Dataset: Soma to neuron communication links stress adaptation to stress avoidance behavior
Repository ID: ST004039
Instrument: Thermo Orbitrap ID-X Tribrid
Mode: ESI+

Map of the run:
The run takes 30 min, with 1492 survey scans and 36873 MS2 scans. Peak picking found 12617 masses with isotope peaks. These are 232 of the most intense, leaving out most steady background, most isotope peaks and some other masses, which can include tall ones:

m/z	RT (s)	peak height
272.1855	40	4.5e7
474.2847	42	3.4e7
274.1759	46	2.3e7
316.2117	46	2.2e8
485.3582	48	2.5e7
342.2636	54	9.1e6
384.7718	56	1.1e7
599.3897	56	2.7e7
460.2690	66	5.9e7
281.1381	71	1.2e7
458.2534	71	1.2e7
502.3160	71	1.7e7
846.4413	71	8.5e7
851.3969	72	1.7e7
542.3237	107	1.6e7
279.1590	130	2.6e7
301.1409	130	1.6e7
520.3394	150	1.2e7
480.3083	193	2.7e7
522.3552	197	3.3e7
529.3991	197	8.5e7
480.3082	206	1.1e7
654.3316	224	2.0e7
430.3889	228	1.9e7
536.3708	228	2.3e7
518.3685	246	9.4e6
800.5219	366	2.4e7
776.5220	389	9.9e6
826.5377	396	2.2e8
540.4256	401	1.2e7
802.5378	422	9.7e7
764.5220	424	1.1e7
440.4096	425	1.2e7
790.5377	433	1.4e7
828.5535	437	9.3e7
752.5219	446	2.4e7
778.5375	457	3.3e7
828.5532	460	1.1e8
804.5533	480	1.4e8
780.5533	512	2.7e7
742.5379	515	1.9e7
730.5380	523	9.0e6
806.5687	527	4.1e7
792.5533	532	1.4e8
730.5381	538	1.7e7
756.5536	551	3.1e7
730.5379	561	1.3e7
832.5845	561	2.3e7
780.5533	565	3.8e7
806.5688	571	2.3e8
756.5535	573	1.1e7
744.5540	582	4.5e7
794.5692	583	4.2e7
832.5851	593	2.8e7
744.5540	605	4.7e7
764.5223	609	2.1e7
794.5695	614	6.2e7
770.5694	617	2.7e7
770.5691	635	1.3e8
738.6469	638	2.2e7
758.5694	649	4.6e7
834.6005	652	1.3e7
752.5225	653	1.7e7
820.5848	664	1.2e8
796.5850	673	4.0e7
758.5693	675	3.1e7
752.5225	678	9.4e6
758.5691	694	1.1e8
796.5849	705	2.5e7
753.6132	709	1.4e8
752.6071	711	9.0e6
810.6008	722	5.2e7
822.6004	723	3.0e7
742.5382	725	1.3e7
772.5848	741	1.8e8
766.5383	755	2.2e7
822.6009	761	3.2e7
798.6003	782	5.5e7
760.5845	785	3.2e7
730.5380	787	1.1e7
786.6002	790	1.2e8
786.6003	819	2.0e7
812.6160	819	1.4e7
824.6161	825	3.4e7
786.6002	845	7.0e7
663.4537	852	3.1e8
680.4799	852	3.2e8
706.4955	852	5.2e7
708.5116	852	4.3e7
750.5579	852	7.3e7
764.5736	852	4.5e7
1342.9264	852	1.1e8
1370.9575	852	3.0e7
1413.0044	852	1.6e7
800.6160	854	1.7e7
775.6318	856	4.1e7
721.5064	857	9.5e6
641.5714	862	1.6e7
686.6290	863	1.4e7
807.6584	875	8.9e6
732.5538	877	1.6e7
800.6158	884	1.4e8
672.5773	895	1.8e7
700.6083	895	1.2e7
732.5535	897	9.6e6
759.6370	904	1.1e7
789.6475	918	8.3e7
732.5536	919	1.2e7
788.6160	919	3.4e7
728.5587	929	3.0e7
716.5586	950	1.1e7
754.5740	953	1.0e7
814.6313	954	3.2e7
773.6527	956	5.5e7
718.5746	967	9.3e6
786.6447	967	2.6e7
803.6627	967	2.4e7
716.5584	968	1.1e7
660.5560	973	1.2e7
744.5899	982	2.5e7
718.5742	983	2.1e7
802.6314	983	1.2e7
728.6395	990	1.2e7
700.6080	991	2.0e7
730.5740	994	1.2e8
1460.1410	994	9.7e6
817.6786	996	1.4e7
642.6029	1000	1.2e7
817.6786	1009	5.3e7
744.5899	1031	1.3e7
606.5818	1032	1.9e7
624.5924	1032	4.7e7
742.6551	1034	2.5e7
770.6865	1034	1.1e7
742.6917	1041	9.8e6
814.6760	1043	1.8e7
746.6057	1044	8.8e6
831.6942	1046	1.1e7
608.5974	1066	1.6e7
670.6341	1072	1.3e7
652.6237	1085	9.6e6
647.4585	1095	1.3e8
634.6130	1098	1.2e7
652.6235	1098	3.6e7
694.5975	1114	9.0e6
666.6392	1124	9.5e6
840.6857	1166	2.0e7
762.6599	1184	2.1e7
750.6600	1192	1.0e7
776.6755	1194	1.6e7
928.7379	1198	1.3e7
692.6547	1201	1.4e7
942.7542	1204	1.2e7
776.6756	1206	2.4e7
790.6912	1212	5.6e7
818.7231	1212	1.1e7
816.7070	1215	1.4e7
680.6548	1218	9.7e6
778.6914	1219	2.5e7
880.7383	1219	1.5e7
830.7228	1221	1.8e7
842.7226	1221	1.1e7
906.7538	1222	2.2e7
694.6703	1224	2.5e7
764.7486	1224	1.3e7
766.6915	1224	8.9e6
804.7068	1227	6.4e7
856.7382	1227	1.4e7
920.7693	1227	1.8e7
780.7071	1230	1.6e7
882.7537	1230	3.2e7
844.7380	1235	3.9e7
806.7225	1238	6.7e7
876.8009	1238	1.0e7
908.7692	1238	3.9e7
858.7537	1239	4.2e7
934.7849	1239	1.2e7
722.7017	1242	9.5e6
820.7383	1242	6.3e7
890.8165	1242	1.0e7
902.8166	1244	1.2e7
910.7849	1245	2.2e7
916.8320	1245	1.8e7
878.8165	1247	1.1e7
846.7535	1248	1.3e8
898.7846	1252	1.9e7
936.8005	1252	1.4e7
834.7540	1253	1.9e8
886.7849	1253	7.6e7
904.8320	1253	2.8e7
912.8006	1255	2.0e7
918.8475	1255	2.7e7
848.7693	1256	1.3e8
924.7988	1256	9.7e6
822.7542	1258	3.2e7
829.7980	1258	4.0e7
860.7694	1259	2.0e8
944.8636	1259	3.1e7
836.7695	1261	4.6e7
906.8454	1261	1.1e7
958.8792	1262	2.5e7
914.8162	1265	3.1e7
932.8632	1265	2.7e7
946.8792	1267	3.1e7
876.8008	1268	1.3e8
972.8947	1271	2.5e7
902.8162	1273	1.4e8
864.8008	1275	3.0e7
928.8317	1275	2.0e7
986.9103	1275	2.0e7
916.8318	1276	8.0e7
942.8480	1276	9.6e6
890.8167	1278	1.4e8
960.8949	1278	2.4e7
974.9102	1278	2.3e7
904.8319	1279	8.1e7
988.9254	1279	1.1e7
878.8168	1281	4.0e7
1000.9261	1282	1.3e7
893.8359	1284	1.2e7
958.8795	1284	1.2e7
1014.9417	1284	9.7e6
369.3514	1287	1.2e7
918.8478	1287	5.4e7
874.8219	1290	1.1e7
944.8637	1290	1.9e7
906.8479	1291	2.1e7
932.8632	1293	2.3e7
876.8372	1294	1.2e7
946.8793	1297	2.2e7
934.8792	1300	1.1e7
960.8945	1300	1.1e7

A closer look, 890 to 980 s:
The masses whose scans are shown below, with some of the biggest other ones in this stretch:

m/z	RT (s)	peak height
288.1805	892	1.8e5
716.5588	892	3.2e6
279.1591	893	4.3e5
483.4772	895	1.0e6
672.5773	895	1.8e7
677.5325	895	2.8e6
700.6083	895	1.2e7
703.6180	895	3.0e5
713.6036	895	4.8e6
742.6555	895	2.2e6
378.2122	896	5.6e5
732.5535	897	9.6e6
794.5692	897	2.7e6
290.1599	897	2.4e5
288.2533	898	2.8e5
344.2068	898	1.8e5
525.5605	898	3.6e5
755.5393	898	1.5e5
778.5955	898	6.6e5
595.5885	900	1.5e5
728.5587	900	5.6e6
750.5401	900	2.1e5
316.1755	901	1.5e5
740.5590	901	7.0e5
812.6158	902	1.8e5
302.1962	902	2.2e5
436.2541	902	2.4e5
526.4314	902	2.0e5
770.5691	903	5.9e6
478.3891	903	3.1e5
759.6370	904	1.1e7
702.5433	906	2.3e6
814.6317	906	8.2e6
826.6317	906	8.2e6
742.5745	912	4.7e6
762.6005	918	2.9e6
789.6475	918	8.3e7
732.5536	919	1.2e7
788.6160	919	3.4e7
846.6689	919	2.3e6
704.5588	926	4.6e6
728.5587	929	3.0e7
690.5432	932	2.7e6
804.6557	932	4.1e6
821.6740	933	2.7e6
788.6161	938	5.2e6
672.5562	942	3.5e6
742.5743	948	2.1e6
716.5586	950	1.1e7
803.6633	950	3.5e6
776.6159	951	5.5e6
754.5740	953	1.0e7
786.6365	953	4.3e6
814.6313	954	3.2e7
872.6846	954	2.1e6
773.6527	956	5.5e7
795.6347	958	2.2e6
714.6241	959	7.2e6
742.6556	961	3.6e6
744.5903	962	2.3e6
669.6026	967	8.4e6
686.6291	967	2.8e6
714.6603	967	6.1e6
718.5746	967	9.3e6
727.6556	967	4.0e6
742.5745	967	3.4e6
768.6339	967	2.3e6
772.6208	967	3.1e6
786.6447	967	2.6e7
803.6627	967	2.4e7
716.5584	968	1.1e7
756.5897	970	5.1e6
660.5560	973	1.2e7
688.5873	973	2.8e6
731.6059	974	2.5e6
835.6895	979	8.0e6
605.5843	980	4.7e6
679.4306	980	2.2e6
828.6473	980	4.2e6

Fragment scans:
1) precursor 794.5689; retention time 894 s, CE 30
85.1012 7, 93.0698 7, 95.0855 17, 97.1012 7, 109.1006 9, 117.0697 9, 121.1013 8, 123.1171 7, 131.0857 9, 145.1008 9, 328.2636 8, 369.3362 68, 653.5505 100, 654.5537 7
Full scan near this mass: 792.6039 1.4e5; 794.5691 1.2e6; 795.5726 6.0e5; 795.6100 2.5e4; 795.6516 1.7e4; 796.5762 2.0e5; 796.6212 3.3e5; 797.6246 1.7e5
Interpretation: The ion is C45H81NO8P+. Confidence 1.00.
Annotated peaks:
85.1012 C6H13+
93.0698 C7H9+
95.0855 C7H11+
97.1012 C7H13+
109.1006 C8H13+
117.0697 C9H9+
121.1013 C9H13+
123.1171 C9H15+
131.0857 C10H11+
145.1008 C11H13+
328.2636 C22H34NO+
369.3362 C23H45O3+
653.5505 C43H73O4+

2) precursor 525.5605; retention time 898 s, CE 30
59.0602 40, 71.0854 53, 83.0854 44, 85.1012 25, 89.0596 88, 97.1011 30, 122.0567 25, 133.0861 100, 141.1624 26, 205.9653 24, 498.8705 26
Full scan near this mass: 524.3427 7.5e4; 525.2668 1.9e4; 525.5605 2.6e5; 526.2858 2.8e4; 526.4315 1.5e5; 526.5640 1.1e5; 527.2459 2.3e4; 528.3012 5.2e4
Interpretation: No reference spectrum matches. No confident formula. Low-mass fragments fit 133.0861 C6H13O3+, 97.1011 C7H13+, 89.0596 C4H9O2+, 85.1012 C6H13+, 83.0854 C6H11+, 71.0854 C5H11+, 59.0602 C2H7N2+.

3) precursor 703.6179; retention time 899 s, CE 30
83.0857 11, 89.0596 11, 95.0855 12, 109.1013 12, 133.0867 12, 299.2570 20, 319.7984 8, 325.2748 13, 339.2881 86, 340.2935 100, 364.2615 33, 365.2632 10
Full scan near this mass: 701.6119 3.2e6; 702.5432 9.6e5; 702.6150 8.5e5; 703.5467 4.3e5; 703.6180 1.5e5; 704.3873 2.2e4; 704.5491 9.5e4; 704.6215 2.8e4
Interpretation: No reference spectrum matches. No confident formula. Low-mass fragments fit 109.1013 C8H13+, 95.0855 C7H11+, 89.0596 C4H9O2+, 83.0857 C6H11+. The spectrum may be mixed.

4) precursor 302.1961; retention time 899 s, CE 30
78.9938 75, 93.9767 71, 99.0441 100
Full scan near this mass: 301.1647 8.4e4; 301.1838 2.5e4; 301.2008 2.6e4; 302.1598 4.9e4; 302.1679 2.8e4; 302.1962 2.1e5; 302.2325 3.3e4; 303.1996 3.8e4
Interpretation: Tentative composition C15H28NO5+.

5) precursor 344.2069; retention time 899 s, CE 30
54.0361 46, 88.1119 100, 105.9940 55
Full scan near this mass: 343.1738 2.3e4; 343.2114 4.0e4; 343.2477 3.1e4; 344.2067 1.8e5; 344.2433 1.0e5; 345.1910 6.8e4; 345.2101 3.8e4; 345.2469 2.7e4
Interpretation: Tentative composition C17H30NO6+. This ion alone may not settle the call. Some main peaks are unassigned, so the spectrum may be mixed.

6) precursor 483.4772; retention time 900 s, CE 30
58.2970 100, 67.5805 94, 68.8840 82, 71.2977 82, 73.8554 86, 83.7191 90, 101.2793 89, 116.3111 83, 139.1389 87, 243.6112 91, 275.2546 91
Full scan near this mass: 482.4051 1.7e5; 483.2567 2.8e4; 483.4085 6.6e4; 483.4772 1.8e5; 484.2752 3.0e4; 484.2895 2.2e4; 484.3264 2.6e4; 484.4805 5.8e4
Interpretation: Tentative composition C31H63O3+. This scan alone may not settle the call. Some main peaks are unassigned, so the spectrum may be mixed.

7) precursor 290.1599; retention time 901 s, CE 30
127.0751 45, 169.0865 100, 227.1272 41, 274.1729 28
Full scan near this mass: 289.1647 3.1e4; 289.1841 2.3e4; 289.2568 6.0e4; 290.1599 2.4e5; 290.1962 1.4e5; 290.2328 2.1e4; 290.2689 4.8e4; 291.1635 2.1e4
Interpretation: Tentative composition C13H24NO6+. This scan alone may not settle the call. Confidence 0.88.
Annotated peaks:
127.0751 C7H11O2+
169.0865 C9H13O3+
227.1272 C12H19O4+

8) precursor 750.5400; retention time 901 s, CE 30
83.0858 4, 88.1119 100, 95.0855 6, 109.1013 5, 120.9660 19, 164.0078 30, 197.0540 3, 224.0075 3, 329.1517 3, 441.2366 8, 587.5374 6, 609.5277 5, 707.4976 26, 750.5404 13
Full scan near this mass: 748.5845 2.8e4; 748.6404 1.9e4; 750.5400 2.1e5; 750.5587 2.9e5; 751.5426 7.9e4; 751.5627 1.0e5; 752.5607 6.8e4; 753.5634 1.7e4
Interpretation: Likely the lipid PE O-36:3 (C41H78NO7P, [M+Na]+). Confidence 0.80. The spectrum may be mixed.
Annotated peaks:
83.0858 C6H11+
88.1119 C5H14N+
95.0855 C7H11+
109.1013 C8H13+
164.0078 C2H8NNaO4P+
441.2366 C21H39NaO6P+
707.4976 C39H73NaO7P+
750.5404 C41H78NNaO7P+ (precursor)

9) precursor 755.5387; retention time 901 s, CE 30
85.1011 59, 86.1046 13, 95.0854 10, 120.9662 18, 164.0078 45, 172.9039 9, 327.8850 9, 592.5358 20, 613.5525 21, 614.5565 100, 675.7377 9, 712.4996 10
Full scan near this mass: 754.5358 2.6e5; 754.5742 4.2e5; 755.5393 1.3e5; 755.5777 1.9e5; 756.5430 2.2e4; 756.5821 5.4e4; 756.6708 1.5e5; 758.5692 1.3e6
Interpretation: Tentative composition C40H78NNaO8P+. What was isolated is the M+1 isotope of that ion. The spectrum may be mixed.

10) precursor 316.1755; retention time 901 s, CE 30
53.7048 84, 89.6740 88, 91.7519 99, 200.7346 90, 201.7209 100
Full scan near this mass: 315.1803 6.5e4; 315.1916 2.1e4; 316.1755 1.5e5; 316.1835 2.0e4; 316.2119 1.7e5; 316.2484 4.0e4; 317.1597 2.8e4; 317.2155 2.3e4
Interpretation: Tentative composition C15H26NO6+. This ion alone may not settle the call. Some main peaks are unassigned, so the spectrum may be mixed. The spectrum may be mixed.

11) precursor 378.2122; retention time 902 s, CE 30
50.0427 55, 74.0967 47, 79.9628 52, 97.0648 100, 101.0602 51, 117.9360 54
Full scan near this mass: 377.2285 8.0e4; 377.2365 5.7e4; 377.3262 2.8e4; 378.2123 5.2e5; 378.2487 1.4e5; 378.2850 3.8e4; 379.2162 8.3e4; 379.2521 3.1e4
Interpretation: The ion is C17H32NO8+. This scan alone may not settle the call. Confidence 0.96.
Annotated peaks:
97.0648 C6H9O+
101.0602 C5H9O2+

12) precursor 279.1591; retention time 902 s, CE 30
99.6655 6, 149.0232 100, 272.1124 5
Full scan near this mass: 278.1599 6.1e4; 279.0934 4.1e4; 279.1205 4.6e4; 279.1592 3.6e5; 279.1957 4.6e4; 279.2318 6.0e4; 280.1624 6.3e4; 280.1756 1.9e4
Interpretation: The ion is C16H23O4+. This scan alone may not settle the call. Confidence 0.98.
Candidates for C16H22O4 [M+H]+, with the chance of each:
Dibutyl phthalate, CCCCOC(=O)c1ccccc1C(=O)OCCCC: 0.23
Diisobutyl phthalate, CC(C)COC(=O)c1ccccc1C(=O)OCC(C)C: 0.15
Octyl hydrogen phthalate, CCCCCCCCOC(=O)c1ccccc1C(=O)O: 0.03
not listed: 0.59
Annotated peaks:
149.0232 C8H5O3+

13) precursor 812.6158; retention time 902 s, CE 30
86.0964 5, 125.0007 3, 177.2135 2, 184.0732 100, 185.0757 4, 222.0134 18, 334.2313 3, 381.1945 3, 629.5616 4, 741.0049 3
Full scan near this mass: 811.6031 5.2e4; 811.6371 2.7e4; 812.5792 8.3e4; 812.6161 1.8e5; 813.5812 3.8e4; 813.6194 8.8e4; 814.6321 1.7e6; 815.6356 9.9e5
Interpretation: Fragments are those of a phosphatidylcholine. Mass fits PC 38:3, C46H86NO8P, as [M+H]+.
Annotated peaks:
86.0964 C5H12N+
184.0732 C5H15NO4P+

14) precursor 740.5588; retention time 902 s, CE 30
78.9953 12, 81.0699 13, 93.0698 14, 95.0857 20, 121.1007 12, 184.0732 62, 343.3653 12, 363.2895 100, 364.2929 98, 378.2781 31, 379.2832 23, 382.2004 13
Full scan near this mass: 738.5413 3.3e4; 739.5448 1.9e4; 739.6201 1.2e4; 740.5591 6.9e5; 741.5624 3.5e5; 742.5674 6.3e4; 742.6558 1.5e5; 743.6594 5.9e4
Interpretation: [M+H]+ of PC O-34:4, C42H78NO7P (rule-based lipid annotation).
Annotated peaks:
81.0699 C6H9+
93.0698 C7H9+
95.0857 C7H11+
121.1007 C9H13+
184.0732 C5H15NO4P+
363.2895 C23H39O3+
378.2781 C26H36NO+
379.2832 C23H39O4+

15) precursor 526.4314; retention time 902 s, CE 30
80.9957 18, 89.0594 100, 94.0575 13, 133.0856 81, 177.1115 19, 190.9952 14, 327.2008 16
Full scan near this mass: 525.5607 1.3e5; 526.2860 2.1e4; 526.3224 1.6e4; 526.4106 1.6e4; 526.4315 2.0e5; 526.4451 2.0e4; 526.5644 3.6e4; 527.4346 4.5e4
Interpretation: Ion C27H60NO8+, likely [M+NH4]+ of C27H56O8; structure open. Confidence 0.96.
Candidates for C27H56O8 [M+NH4]+, with the chance of each:
CCCCCCCCCCCCCOCCOCCOCCOCCOCCOCCOCCO: 0.19
CCCCCCCCCCCC(C)OCCOCCOCCOCCOCCOCCOCCO (in silico): 0.10
not listed: 0.71
Annotated peaks:
327.2008 C14H31O8+

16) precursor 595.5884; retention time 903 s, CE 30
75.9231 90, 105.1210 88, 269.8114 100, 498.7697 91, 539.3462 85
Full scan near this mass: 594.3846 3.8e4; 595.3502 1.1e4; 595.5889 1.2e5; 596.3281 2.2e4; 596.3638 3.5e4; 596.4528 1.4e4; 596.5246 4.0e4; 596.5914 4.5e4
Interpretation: Likely inorganic or metal-containing ion. Confidence 0.65.

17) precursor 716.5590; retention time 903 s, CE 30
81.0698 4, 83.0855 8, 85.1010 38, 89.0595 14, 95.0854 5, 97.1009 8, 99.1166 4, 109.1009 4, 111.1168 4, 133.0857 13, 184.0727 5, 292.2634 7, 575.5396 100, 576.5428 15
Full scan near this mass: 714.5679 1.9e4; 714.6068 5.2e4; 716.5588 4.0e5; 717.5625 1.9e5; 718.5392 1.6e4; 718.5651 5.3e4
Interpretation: The ion is C40H79NO7P+. Confidence 0.97.
Annotated peaks:
81.0698 C6H9+
83.0855 C6H11+
85.1010 C6H13+
95.0854 C7H11+
97.1009 C7H13+
109.1009 C8H13+
111.1168 C8H15+
184.0727 C5H15NO4P+
292.2634 C19H34NO+
575.5396 C38H71O3+

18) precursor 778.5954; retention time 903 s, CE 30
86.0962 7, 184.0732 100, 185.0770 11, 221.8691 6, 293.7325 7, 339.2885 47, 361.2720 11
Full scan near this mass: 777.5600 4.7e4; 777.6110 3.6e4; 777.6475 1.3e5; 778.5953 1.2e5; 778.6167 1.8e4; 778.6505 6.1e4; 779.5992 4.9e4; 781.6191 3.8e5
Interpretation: Ion C42H85NO9P+, likely [M+H]+ of C42H84NO9P; structure open. Confidence 0.93. Likely class: Glycerophospholipids.
Annotated peaks:
86.0962 C5H12N+
184.0732 C5H15NO4P+
339.2885 C21H39O3+
361.2720 C23H37O3+

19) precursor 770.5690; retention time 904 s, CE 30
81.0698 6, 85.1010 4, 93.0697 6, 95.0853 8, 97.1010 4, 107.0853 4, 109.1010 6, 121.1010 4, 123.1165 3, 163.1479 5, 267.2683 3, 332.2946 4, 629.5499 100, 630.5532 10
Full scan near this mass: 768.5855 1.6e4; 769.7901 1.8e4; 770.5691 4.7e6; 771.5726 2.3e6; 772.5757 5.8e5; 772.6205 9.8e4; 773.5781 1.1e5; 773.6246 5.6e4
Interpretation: Lipid: PE 38:3 (C43H80NO8P, [M+H]+). Sum composition; the individual chains are not resolved.
Annotated peaks:
81.0698 C6H9+
93.0697 C7H9+
95.0853 C7H11+
107.0853 C8H11+
109.1010 C8H13+
163.1479 C12H19+
629.5499 C41H73O4+

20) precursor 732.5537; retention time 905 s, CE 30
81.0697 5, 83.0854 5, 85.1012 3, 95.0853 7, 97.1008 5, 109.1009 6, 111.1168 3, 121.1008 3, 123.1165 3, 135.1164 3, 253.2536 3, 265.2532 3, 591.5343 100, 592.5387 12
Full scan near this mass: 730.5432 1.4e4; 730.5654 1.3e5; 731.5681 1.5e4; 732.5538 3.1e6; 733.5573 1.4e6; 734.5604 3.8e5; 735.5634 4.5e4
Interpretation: Lipid: PE 35:1 (C40H78NO8P, [M+H]+). Sum composition; the individual chains are not resolved.
Annotated peaks:
81.0697 C6H9+
83.0854 C6H11+
95.0853 C7H11+
97.1008 C7H13+
109.1009 C8H13+
591.5343 C38H71O4+

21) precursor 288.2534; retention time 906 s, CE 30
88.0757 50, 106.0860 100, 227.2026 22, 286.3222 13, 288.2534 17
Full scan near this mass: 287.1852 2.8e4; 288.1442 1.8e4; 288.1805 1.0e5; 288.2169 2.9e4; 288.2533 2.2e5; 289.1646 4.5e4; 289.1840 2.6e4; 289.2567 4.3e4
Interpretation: Lauryl diethanolamide, CCCCCCCCCCCC(=O)N(CCO)CCO or a close isomer (C16H33NO3, [M+H]+). Confidence 0.99.
Candidates for C16H33NO3 [M+H]+, with the chance of each:
Lauryl diethanolamide, CCCCCCCCCCCC(=O)N(CCO)CCO: 0.16
not listed: 0.84
Annotated peaks:
88.0757 C4H10NO+
106.0860 C4H12NO2+
288.2534 C16H34NO3+ (precursor)

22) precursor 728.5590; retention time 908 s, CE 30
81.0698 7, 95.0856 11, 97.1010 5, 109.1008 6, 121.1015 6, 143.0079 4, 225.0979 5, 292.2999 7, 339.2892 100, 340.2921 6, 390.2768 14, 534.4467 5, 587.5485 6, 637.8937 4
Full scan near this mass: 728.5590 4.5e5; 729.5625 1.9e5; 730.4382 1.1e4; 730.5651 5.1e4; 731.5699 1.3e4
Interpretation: Ion C41H79NO7P+, likely [M+H]+ of C41H78NO7P; structure open. Confidence 0.96.
Annotated peaks:
81.0698 C6H9+
95.0856 C7H11+
97.1010 C7H13+
109.1008 C8H13+
121.1015 C9H13+
292.2999 C20H38N+
339.2892 C21H39O3+
390.2768 C20H41NO4P+

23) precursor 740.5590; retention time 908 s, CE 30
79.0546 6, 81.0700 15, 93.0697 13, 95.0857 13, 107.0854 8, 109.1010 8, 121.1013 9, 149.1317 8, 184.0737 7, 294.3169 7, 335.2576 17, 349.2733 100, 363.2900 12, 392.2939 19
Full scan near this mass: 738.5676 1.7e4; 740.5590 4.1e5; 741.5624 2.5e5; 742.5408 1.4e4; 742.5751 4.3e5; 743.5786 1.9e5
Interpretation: The ion is C42H79NO7P+. Confidence 0.99. Likely class: Glycerophospholipids.
Annotated peaks:
79.0546 C6H7+
81.0700 C6H9+
93.0697 C7H9+
95.0857 C7H11+
107.0854 C8H11+
109.1010 C8H13+
121.1013 C9H13+
149.1317 C11H17+
184.0737 C5H15NO4P+
335.2576 C21H35O3+
349.2733 C22H37O3+
392.2939 C27H38NO+

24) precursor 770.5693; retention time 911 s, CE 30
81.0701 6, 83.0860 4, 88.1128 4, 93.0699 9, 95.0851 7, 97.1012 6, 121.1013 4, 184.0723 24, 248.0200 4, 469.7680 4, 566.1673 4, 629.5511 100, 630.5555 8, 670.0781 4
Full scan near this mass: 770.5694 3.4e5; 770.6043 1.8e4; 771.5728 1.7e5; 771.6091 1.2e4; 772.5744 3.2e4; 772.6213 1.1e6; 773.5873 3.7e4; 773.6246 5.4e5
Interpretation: The ion is C43H81NO8P+. Confidence 1.00. Likely class: Glycerophospholipids.
Annotated peaks:
81.0701 C6H9+
83.0860 C6H11+
88.1128 C5H14N+
93.0699 C7H9+
95.0851 C7H11+
97.1012 C7H13+
121.1013 C9H13+
184.0723 C5H15NO4P+

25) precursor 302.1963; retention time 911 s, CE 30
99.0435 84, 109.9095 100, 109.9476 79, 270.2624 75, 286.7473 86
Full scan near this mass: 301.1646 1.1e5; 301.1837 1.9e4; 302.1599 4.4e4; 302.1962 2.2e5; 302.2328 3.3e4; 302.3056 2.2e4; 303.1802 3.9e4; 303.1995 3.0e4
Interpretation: Tentative composition C15H28NO5+. Some main peaks are unassigned, so the spectrum may be mixed.

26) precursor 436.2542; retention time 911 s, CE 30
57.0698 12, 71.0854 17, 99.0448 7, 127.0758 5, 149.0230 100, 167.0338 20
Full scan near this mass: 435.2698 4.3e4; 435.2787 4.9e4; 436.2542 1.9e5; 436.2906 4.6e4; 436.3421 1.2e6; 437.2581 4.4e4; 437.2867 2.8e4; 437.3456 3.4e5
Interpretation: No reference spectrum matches. No confident formula. Low-mass fragments fit 71.0854 C5H11+, 57.0698 C4H9+. The spectrum may be mixed.

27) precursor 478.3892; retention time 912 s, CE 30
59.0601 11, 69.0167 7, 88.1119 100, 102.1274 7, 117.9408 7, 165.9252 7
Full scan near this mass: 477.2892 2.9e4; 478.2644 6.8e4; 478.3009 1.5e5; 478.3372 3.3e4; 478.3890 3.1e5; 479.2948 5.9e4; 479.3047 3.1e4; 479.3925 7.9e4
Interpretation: The ion is C29H52NO4+. Confidence 0.97.
Annotated peaks:
88.1119 C5H14N+
102.1274 C6H16N+

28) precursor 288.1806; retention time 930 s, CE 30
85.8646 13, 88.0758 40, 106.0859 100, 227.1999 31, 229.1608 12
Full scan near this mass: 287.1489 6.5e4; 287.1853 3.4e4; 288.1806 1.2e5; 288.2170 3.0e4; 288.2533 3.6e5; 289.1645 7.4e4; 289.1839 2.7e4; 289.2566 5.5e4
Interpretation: Ion C14H26NO5+, likely [M+H]+ of C14H25NO5; structure open. This scan alone may not settle the call. Confidence 0.72. The spectrum may be mixed.
Annotated peaks:
88.0758 C4H10NO+
106.0859 C4H12NO2+

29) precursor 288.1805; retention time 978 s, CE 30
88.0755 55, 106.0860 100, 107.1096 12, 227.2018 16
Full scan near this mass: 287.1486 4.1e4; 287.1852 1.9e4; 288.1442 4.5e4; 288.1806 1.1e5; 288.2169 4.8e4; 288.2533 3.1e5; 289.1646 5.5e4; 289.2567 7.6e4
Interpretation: Tentative composition C14H26NO5+. This scan alone may not settle the call. Confidence 0.86. The spectrum may be mixed.
Annotated peaks:
88.0755 C4H10NO+
106.0860 C4H12NO2+

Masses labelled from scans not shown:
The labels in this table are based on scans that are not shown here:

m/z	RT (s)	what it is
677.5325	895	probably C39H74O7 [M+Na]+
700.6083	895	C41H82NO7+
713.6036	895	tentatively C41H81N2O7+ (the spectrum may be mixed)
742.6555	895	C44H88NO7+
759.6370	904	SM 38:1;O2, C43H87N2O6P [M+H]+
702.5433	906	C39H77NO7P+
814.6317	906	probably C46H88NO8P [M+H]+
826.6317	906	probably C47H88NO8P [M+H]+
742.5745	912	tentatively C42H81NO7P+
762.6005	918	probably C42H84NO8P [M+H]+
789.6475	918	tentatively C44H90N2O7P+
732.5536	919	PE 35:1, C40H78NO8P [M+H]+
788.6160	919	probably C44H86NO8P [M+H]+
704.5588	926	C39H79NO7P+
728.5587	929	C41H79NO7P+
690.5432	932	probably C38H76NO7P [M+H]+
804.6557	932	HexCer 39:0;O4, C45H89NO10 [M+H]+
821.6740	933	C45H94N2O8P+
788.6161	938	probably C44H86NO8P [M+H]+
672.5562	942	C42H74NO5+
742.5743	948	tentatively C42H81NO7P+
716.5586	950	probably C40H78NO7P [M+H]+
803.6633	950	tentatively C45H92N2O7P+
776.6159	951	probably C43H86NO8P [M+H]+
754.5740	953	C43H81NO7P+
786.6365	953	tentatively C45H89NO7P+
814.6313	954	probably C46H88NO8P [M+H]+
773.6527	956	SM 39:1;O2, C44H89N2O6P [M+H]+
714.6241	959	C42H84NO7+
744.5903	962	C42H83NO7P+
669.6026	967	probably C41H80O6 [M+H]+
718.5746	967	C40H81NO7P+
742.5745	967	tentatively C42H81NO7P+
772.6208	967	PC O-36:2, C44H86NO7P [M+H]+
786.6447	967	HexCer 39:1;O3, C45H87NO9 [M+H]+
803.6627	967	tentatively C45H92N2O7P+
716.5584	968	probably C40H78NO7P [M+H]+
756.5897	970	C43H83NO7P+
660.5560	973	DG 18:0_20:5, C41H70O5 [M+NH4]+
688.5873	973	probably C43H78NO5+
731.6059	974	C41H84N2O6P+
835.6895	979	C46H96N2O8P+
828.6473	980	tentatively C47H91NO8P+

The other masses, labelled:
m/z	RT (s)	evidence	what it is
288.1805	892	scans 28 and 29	probably C14H25NO5 [M+H]+ (the spectrum may be mixed)
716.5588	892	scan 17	C40H79NO7P+
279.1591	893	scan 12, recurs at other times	probably C16H23O4+ (perhaps background, or a peak's tail)
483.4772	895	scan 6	tentatively C31H63O3+ (the spectrum may be mixed)
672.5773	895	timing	probably [M+NH4]+ of the molecule that gives 677.5325 (C39H74O7)
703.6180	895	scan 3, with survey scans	probably an isotope peak of 700.6083
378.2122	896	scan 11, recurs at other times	probably C17H32NO8+ (perhaps background, or a peak's tail)
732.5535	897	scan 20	PE 35:1, C40H78NO8P [M+H]+
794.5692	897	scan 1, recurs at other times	C45H81NO8P+ (perhaps background, or a peak's tail)
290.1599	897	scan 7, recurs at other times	tentatively C13H24NO6+ (perhaps background, or a peak's tail)
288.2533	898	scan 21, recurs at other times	Lauryl diethanolamide or an isomer, C16H33NO3 [M+H]+, usually a lab contaminant (perhaps background, or a peak's tail)
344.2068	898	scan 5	tentatively C17H30NO6+ (the spectrum may be mixed)
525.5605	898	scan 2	unknown
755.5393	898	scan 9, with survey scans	probably an isotope peak of 754.5359
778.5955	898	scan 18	probably C42H84NO9P [M+H]+
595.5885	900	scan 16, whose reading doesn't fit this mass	unknown
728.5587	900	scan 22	probably C41H78NO7P [M+H]+
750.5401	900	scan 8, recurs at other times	likely PE O-36:3, C41H78NO7P [M+Na]+ (the spectrum may be mixed) (perhaps background, or a peak's tail)
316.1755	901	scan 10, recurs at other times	tentatively C15H26NO6+ (the spectrum may be mixed) (perhaps background, or a peak's tail)
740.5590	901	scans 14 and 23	PC O-34:4, C42H78NO7P [M+H]+
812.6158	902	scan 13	PC 38:3, C46H86NO8P [M+H]+
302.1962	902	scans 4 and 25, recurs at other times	tentatively C15H28NO5+ (perhaps background, or a peak's tail)
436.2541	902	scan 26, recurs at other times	unknown (perhaps background, or a peak's tail)
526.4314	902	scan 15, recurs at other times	probably C27H56O8 [M+NH4]+ (perhaps background, or a peak's tail)
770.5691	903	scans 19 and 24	PE 38:3, C43H80NO8P [M+H]+
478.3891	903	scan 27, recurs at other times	C29H52NO4+ (perhaps background, or a peak's tail)
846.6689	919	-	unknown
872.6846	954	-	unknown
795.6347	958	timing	probably [M+Na]+ of the molecule that gives 773.6527 (SM 39:1;O2)
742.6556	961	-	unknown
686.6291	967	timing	probably [M+NH4]+ of the molecule that gives 669.6026 (C41H80O6)
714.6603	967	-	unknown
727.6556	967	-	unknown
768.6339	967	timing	probably [M+H-H2O]+ of the molecule that gives 786.6447 (HexCer 39:1;O3)
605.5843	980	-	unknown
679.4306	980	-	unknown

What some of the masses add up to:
- At 895 s, 2 masses probably come from one molecule, C39H74O7: 677.5325 [M+Na]+ and 672.5773 [M+NH4]+.
- At 956 s, 2 masses probably come from one molecule, SM 39:1;O2 (C44H89N2O6P): 773.6527 [M+H]+ and 795.6347 [M+Na]+.
- At 967 s, 2 masses probably come from one molecule, HexCer 39:1;O3 (C45H87NO9): 786.6447 [M+H]+ and 768.6339 [M+H-H2O]+.
- At 967 s, 2 masses probably come from one molecule, C41H80O6: 669.6026 [M+H]+ and 686.6291 [M+NH4]+.